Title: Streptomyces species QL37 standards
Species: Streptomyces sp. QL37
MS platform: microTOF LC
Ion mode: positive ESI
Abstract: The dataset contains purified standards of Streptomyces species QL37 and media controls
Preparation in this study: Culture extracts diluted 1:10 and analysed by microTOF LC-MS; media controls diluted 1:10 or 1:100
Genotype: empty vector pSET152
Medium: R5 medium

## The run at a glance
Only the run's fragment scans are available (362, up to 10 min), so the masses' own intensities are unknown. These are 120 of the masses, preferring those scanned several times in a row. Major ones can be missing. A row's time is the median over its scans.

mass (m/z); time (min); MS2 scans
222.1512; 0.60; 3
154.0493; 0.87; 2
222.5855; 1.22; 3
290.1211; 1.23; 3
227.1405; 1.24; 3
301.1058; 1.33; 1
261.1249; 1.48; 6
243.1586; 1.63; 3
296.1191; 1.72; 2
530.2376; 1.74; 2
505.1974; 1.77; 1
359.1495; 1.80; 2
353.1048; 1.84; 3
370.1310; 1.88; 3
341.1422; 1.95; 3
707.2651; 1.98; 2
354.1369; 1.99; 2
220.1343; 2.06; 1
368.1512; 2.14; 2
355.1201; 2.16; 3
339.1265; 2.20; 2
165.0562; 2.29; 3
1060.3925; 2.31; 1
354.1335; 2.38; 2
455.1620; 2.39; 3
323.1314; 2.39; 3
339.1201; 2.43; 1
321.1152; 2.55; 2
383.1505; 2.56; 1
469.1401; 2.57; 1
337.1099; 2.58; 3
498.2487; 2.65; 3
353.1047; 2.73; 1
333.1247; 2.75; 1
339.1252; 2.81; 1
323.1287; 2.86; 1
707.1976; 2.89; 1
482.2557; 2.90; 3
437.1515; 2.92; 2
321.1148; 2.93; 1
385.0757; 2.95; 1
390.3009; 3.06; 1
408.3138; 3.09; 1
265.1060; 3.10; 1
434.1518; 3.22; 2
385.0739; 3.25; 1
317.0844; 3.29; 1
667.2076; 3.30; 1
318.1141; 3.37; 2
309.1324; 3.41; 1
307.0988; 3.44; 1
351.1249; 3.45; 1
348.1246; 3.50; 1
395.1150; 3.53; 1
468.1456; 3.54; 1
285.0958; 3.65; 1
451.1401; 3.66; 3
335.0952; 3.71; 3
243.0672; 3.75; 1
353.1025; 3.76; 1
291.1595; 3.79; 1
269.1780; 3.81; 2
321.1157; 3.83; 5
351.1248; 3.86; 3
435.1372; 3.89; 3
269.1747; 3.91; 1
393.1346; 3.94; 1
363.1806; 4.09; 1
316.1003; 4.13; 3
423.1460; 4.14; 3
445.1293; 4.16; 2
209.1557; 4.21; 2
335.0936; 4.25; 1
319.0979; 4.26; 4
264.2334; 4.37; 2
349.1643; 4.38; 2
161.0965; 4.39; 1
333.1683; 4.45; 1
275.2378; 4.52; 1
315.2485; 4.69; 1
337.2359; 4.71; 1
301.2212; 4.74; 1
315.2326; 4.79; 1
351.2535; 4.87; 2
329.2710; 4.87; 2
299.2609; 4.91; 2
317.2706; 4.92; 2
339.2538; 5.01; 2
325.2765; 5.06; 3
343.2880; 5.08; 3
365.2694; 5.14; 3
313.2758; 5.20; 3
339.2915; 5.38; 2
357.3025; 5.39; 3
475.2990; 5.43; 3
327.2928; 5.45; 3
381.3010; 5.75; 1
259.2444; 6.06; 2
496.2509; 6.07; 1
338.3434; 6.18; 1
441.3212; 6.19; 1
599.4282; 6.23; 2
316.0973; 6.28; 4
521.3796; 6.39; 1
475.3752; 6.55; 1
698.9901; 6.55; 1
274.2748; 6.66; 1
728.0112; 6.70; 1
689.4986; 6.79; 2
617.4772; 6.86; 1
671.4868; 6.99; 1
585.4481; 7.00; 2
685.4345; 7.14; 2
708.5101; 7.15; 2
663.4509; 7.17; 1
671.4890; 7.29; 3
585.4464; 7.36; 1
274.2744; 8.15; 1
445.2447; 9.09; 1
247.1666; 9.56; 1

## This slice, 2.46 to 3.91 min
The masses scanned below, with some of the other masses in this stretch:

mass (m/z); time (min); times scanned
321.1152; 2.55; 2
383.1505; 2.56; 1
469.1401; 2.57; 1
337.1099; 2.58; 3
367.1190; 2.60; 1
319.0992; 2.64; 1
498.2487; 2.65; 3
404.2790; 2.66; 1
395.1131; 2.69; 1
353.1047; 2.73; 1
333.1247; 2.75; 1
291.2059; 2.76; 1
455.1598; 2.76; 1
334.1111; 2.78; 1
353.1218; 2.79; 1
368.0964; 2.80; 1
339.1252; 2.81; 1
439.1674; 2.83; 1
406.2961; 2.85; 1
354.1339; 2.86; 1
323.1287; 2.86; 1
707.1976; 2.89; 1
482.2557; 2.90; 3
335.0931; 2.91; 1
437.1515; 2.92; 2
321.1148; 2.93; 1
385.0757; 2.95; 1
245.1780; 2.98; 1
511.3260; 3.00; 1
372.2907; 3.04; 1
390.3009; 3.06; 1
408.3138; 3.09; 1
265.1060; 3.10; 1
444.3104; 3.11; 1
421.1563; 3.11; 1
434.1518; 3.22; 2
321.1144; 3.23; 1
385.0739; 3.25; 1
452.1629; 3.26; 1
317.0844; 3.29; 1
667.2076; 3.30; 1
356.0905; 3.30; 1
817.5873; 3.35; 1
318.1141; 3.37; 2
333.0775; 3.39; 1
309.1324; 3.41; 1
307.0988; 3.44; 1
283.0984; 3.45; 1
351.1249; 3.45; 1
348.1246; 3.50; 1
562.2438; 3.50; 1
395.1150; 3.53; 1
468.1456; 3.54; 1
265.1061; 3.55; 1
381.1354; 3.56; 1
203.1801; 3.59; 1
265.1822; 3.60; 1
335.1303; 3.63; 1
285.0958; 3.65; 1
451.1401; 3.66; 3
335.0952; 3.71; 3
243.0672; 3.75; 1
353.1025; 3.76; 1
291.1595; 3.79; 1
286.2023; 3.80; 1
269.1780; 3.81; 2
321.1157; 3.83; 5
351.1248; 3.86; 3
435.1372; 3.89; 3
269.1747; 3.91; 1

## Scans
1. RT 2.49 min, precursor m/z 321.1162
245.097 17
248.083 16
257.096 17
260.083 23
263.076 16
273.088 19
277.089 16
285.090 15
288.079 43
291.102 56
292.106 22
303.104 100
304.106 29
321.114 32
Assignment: Ion formula probably C20H17O4+.
Peaks: 245.097 = C18H13O+; 257.096 = C19H13O+; 277.089 = C18H13O3+; 285.090 = C20H13O2+; 291.102 = C19H15O3+; 303.104 = C20H15O3+; 321.114 = precursor

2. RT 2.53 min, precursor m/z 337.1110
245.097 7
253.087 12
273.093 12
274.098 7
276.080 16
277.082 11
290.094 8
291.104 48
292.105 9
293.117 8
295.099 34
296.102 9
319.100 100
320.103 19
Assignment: [M+H]+ of C20H16O5, probably COc1cccc2c1C(=O)c1ccc3c(c1C2=O)C(=O)CC(C)(O)C3. Class: Angucyclines.
Peaks: 245.097 = C18H13O+; 253.087 = C16H13O3+; 273.093 = C19H13O2+; 291.104 = C19H15O3+; 293.117 = C19H17O3+; 295.099 = C18H15O4+; 319.100 = C20H15O4+
Possible structures for C20H16O5 [M+H]+ (probability): COc1cccc2c1C(=O)c1ccc3c(c1C2=O)C(=O)CC(C)(O)C3 84%; other 16%

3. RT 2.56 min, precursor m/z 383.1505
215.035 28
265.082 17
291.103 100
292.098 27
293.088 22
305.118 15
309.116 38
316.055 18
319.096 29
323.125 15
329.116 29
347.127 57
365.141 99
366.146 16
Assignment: Ion formula probably C22H23O6+.
Peaks: 215.035 = C12H7O4+; 291.103 = C19H15O3+; 305.118 = C20H17O3+; 309.116 = C19H17O4+; 319.096 = C20H15O4+; 323.125 = C20H19O4+; 329.116 = C22H17O3+; 347.127 = C22H19O4+; 365.141 = C22H21O5+

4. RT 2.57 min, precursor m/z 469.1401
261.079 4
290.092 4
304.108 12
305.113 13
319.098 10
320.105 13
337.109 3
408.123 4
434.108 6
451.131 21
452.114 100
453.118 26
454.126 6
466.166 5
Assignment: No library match. Candidate ion formulas, none certain: C15H25N4O13+ 0.20. Precursor loses NH3 to 452.114.

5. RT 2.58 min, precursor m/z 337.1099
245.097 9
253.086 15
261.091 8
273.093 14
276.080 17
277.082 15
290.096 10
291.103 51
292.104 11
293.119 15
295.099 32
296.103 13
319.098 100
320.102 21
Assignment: Tentative: 3-hydroxy-8-methoxy-3-methyl-2,4-dihydrobenzo[a]anthracene-1,7,12-trione (C20H16O5, [M+H]+), COc1cccc2c1C(=O)c1ccc3c(c1C2=O)C(=O)CC(C)(O)C3, or a close isomer.
Peaks: 245.097 = C18H13O+; 253.086 = C16H13O3+; 261.091 = C18H13O2+; 273.093 = C19H13O2+; 291.103 = C19H15O3+; 293.119 = C19H17O3+; 295.099 = C18H15O4+; 319.098 = C20H15O4+

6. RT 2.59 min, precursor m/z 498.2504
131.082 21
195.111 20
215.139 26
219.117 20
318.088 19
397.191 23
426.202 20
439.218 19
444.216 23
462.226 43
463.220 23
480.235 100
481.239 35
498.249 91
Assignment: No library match. No confident formula. Precursor loses H2O to 480.235, 2 H2O to 462.226, 3 H2O to 444.216.

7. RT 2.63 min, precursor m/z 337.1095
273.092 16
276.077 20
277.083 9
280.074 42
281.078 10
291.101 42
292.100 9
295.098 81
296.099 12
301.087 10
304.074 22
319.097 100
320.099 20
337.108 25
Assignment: Level 3: C20H16O5 | [M+H]+ | 3-hydroxy-8-methoxy-3-methyl-2,4-dihydrobenzo[a]anthracene-1,7,12-trione or isomer | c1cc2c(c3c1C(=O)c1c(OC)cccc1C3=O)C(=O)CC(C)(O)C2.
Peaks: 273.092 = C19H13O2+; 291.101 = C19H15O3+; 295.098 = C18H15O4+; 301.087 = C20H13O3+; 319.097 = C20H15O4+; 337.108 = precursor

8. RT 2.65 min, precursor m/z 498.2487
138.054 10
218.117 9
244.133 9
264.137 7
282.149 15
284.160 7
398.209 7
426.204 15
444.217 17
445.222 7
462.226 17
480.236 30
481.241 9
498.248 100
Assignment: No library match. Candidate ion formulas, none certain: C28H36NO7+ 0.65; C23H36N3O9+ 0.14; C26H37NNaO7+ 0.13. If right, neutral C28H35NO7, [M+H]+. Assuming C28H36NO7+: assigned product ions: 480.236 C28H34NO6+, 462.226 C28H32NO5+, 444.217 C28H30NO4+, 426.204 C28H28NO3+, 398.209 C27H28NO2+, 282.149 C18H20NO2+, 264.137 C18H18NO+, 244.133 C15H18NO2+, 218.117 C13H16NO2+, 138.054 C7H8NO2+. Precursor loses H2O to 480.236, 2 H2O to 462.226, 3 H2O to 444.217.

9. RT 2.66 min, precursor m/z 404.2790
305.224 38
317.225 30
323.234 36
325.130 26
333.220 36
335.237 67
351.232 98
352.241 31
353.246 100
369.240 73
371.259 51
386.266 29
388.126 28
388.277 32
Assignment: The ion is C24H38NO4+. A better scan would help confirm this.

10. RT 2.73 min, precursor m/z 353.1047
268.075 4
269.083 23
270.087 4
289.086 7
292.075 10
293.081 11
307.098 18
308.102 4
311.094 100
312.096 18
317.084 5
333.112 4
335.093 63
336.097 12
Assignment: [M+H]+, C20H16O6, COc1cccc2c1C(=O)c1c(O)cc3c(c1C2=O)C(=O)CC(C)(O)C3, 3,6-dihydroxy-8-methoxy-3-methyl-2,4-dihydrobenzo[a]anthracene-1,7,12-trione [level 2] Isomers are not excluded. (Phenylpropanoids and polyketides > Angucyclines).
Peaks: 269.083 = C16H13O4+; 289.086 = C19H13O3+; 293.081 = C18H13O4+; 307.098 = C19H15O4+; 311.094 = C18H15O5+; 317.084 = C20H13O4+; 335.093 = C20H15O5+

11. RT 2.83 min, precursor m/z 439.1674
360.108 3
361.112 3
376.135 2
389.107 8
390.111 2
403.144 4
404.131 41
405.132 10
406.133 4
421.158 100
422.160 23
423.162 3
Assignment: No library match. Candidate ion formulas, none certain: C27H23N2O4+ 0.29. Precursor loses H2O to 421.158, H2O + NH3 to 404.131.

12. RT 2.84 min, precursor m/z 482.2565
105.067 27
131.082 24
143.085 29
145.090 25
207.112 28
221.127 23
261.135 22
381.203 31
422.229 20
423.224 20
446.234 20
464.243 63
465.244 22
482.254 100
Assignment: Ion formula probably C28H36NO6+.
Peaks: 143.085 = C11H11+; 261.135 = C12H21O6+; 381.203 = C24H29O4+; 422.229 = C26H32NO4+; 446.234 = C28H32NO4+; 464.243 = C28H34NO5+; 482.254 = precursor

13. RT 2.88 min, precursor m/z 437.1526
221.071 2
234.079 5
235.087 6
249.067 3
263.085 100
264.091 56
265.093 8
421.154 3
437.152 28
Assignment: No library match. Candidate ion formulas, none certain: C19H25N4O6S+ 0.11.

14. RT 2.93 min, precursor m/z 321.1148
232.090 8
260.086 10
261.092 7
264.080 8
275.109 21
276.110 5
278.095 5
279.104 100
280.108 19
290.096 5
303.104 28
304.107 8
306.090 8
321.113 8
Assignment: Ion formula probably C20H17O4+.
Peaks: 261.092 = C18H13O2+; 275.109 = C19H15O2+; 279.104 = C18H15O3+; 303.104 = C20H15O3+; 321.113 = precursor

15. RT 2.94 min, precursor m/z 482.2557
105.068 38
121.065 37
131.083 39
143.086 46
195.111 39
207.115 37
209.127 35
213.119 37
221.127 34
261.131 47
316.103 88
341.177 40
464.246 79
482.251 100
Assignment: Ion formula probably C28H36NO6+. A better scan would help confirm this.
Peaks: 105.068 = C8H9+; 121.065 = C8H9O+; 143.086 = C11H11+; 207.115 = C16H15+; 261.131 = C12H21O6+; 341.177 = C21H25O4+; 464.246 = C28H34NO5+; 482.251 = precursor

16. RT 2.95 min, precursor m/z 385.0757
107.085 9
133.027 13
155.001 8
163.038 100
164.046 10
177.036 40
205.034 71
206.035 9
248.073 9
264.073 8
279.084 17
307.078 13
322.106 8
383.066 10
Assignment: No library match. Candidate ion formulas, none certain: C12H21N2O8S2+ 0.13.

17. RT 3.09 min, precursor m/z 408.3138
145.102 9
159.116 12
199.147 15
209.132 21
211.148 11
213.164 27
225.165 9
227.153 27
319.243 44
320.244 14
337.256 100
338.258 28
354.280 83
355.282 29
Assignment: [M+H]+ of C24H41NO4; a weak lead is CC(CCC(N)=O)C1CCC2C3C(O)CC4CC(O)CCC4(C)C3CC(O)C12C or something close to it. Class: Steroids and steroid derivatives.
Peaks: 145.102 = C11H13+; 159.116 = C12H15+; 199.147 = C15H19+; 209.132 = C16H17+; 211.148 = C16H19+; 213.164 = C16H21+; 319.243 = C24H31+; 337.256 = C24H33O+; 354.280 = C24H36NO+
Possible structures for C24H41NO4 [M+H]+ (probability): CC(CCC(N)=O)C1CCC2C3C(O)CC4CC(O)CCC4(C)C3CC(O)C12C 41%; CC(CCC(=O)O)C1CCC2C3C(O)CC4CC(N)CCC4(C)C3CC(O)C12C 7%; other 52%

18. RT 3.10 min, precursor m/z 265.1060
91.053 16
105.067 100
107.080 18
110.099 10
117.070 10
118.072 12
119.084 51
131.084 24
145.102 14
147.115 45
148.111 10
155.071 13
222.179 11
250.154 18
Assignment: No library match. No confident formula. By mass alone: 107.080 C3H11N2O2+.

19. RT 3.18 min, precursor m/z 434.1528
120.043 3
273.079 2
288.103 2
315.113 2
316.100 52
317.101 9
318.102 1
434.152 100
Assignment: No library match. Candidate ion formulas, none certain: C27H20N3O3+ 0.33.

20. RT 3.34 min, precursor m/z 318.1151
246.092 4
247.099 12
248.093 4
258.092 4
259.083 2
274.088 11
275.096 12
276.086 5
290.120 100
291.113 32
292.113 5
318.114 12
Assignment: The ion is C20H16NO3+. A better scan would help confirm this.
Peaks: 246.092 = C17H12NO+; 258.092 = C18H12NO+; 274.088 = C18H12NO2+; 290.120 = C19H16NO2+; 318.114 = precursor

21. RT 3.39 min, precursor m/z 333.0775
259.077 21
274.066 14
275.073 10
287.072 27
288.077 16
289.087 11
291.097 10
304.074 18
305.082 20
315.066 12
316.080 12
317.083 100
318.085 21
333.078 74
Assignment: Likely formula C20H12O5 ([M+H]+, ion C20H13O5+).

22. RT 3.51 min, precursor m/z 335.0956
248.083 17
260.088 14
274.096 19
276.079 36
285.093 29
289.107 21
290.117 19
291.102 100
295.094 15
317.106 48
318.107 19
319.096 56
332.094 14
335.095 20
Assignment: Ion formula probably C20H15O5+. A better scan would help confirm this.

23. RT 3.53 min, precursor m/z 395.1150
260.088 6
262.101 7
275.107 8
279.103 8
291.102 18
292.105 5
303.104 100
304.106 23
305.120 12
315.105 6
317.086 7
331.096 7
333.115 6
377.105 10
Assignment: Likely formula C22H18O7 ([M+H]+, ion C22H19O7+).
Peaks: 275.107 = C19H15O2+; 279.103 = C18H15O3+; 291.102 = C19H15O3+; 303.104 = C20H15O3+; 305.120 = C20H17O3+; 315.105 = C21H15O3+; 331.096 = C21H15O4+; 333.115 = C21H17O4+; 377.105 = C22H17O6+

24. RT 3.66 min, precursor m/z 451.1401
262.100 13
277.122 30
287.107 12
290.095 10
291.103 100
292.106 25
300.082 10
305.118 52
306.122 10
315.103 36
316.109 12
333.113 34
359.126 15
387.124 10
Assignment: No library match. Candidate ion formulas, none certain: C20H24ClN4O6+ 0.09. Precursor loses CH2O2 + H2O to 387.124.

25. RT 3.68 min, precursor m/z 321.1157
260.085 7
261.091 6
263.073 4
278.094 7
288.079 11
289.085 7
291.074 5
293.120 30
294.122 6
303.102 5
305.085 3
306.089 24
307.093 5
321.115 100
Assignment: Ion formula probably C20H17O4+.
Peaks: 261.091 = C18H13O2+; 263.073 = C17H11O3+; 289.085 = C19H13O3+; 293.120 = C19H17O3+; 303.102 = C20H15O3+; 321.115 = precursor

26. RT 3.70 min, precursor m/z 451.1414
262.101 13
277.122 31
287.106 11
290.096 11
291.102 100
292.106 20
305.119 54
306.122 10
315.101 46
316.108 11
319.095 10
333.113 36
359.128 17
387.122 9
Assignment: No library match. Candidate ion formulas, none certain: C26H19N4O4+ 0.31. Precursor loses C5H8O4 to 319.095.

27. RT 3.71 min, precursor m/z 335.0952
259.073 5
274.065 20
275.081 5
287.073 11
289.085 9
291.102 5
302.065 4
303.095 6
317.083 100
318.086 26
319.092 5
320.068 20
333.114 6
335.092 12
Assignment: Probably not a sample metabolite as such: iron adduct ion, FeC16H23O4+.

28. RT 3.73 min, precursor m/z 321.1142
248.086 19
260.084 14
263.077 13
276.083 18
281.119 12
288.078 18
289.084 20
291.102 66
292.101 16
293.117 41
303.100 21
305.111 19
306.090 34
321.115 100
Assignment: The ion is C20H17O4+.
Peaks: 289.084 = C19H13O3+; 291.102 = C19H15O3+; 293.117 = C19H17O3+; 303.100 = C20H15O3+; 321.115 = precursor

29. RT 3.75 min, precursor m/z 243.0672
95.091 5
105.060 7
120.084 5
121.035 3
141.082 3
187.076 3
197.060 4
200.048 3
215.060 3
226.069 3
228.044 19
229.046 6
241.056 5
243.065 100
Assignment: Ion formula probably C14H11O4+.

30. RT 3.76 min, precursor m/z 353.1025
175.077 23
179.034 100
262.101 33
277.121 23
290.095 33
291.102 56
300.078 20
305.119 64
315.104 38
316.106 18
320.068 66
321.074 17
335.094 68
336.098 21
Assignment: Ion formula probably C20H17O6+. This ion alone may not settle the call.
Peaks: 175.077 = C11H11O2+; 179.034 = C9H7O4+; 291.102 = C19H15O3+; 335.094 = C20H15O5+

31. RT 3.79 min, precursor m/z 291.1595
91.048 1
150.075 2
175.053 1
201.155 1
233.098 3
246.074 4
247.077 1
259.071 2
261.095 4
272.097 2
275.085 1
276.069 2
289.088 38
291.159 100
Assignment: The ion is C15H24NaO4+. This ion alone may not settle the call.

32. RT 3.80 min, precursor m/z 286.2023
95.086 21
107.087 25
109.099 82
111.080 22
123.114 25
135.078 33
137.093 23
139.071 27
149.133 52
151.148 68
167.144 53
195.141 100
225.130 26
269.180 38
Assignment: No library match. No confident formula. By mass alone: 107.087 C8H11+, 95.086 C7H11+.

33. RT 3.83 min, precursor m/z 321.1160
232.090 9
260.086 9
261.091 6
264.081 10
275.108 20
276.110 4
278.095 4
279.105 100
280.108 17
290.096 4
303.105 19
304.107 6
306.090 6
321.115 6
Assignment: Ion formula probably C20H17O4+.
Peaks: 261.091 = C18H13O2+; 275.108 = C19H15O2+; 279.105 = C18H15O3+; 303.105 = C20H15O3+; 321.115 = precursor

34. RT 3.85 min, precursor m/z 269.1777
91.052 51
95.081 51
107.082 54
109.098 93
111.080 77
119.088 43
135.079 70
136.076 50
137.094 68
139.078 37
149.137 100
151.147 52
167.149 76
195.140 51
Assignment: The ion is C15H25O4+. A better scan would help confirm this. Much of the strong signal is not assigned to this ion.

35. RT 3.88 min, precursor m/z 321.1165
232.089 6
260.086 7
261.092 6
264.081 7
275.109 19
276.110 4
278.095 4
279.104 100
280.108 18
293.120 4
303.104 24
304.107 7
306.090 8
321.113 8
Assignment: Ion formula probably C20H17O4+.
Peaks: 261.092 = C18H13O2+; 275.109 = C19H15O2+; 279.104 = C18H15O3+; 293.120 = C19H17O3+; 303.104 = C20H15O3+; 321.113 = precursor

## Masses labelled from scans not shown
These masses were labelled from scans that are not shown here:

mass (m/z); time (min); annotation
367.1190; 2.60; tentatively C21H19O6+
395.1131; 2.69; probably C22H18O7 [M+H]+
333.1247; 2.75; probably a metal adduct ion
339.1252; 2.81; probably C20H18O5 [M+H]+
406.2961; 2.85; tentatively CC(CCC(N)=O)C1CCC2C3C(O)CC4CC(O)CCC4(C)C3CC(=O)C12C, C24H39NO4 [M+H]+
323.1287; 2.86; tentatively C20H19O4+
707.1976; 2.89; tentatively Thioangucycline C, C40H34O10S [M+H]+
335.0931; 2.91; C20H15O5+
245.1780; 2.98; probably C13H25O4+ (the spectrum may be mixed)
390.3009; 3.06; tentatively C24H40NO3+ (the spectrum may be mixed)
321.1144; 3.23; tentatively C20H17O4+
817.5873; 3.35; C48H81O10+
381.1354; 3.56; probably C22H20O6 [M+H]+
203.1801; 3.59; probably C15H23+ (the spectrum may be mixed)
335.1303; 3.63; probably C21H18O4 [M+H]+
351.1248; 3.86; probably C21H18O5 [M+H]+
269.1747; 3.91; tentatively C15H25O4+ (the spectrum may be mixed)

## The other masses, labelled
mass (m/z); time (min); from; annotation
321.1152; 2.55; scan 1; tentatively C20H17O4+
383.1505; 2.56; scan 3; tentatively C22H23O6+
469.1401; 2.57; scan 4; unknown
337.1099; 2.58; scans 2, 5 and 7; likely COc1cccc2c1C(=O)c1ccc3c(c1C2=O)C(=O)CC(C)(O)C3, C20H16O5 [M+H]+
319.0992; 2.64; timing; probably [M+H-H2O]+ of the molecule that gives 337.1099 (C20H16O5)
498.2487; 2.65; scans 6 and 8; unknown
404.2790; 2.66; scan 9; probably C24H38NO4+
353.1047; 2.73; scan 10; putatively 3,6-dihydroxy-8-methoxy-3-methyl-2,4-dihydrobenzo[a]anthracene-1,7,12-trione, C20H16O6 [M+H]+
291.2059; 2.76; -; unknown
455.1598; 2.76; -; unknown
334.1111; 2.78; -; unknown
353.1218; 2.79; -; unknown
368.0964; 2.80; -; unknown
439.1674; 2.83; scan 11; unknown
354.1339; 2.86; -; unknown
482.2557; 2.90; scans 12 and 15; tentatively C28H36NO6+
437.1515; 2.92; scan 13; unknown
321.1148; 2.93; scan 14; tentatively C20H17O4+
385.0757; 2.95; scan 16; unknown
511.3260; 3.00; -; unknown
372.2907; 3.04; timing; probably [M+H-2H2O]+ of the molecule that gives 408.3138 (C24H41NO4)
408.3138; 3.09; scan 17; tentatively CC(CCC(N)=O)C1CCC2C3C(O)CC4CC(O)CCC4(C)C3CC(O)C12C or an isomer, C24H41NO4 [M+H]+
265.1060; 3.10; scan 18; unknown
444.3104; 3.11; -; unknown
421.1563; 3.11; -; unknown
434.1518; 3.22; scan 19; unknown
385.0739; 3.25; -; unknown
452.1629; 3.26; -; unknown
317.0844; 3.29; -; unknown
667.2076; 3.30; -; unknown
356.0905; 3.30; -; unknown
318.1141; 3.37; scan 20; probably C20H16NO3+
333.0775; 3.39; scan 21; probably C20H12O5 [M+H]+
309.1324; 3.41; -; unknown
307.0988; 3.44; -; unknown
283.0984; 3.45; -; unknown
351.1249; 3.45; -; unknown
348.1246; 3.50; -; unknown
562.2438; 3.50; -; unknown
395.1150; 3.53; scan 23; probably C22H18O7 [M+H]+
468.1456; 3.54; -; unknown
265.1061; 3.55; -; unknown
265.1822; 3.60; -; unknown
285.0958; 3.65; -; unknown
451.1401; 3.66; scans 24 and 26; unknown
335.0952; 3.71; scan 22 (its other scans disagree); tentatively C20H15O5+
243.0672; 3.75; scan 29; tentatively C14H11O4+
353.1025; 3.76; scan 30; tentatively C20H17O6+
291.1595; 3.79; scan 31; probably C15H24NaO4+
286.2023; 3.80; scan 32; unknown
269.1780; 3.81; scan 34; probably C15H25O4+ (the spectrum may be mixed)
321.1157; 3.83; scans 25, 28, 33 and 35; tentatively C20H17O4+
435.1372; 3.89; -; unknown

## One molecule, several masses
- At 2.58 min, 2 masses probably come from one molecule, likely COc1cccc2c1C(=O)c1ccc3c(c1C2=O)C(=O)CC(C)(O)C3 (C20H16O5): 337.1099 [M+H]+ and 319.0992 [M+H-H2O]+.
- At 3.09 min, 2 masses probably come from one molecule, tentatively CC(CCC(N)=O)C1CCC2C3C(O)CC4CC(O)CCC4(C)C3CC(O)C12C or an isomer (C24H41NO4): 408.3138 [M+H]+ and 372.2907 [M+H-2H2O]+.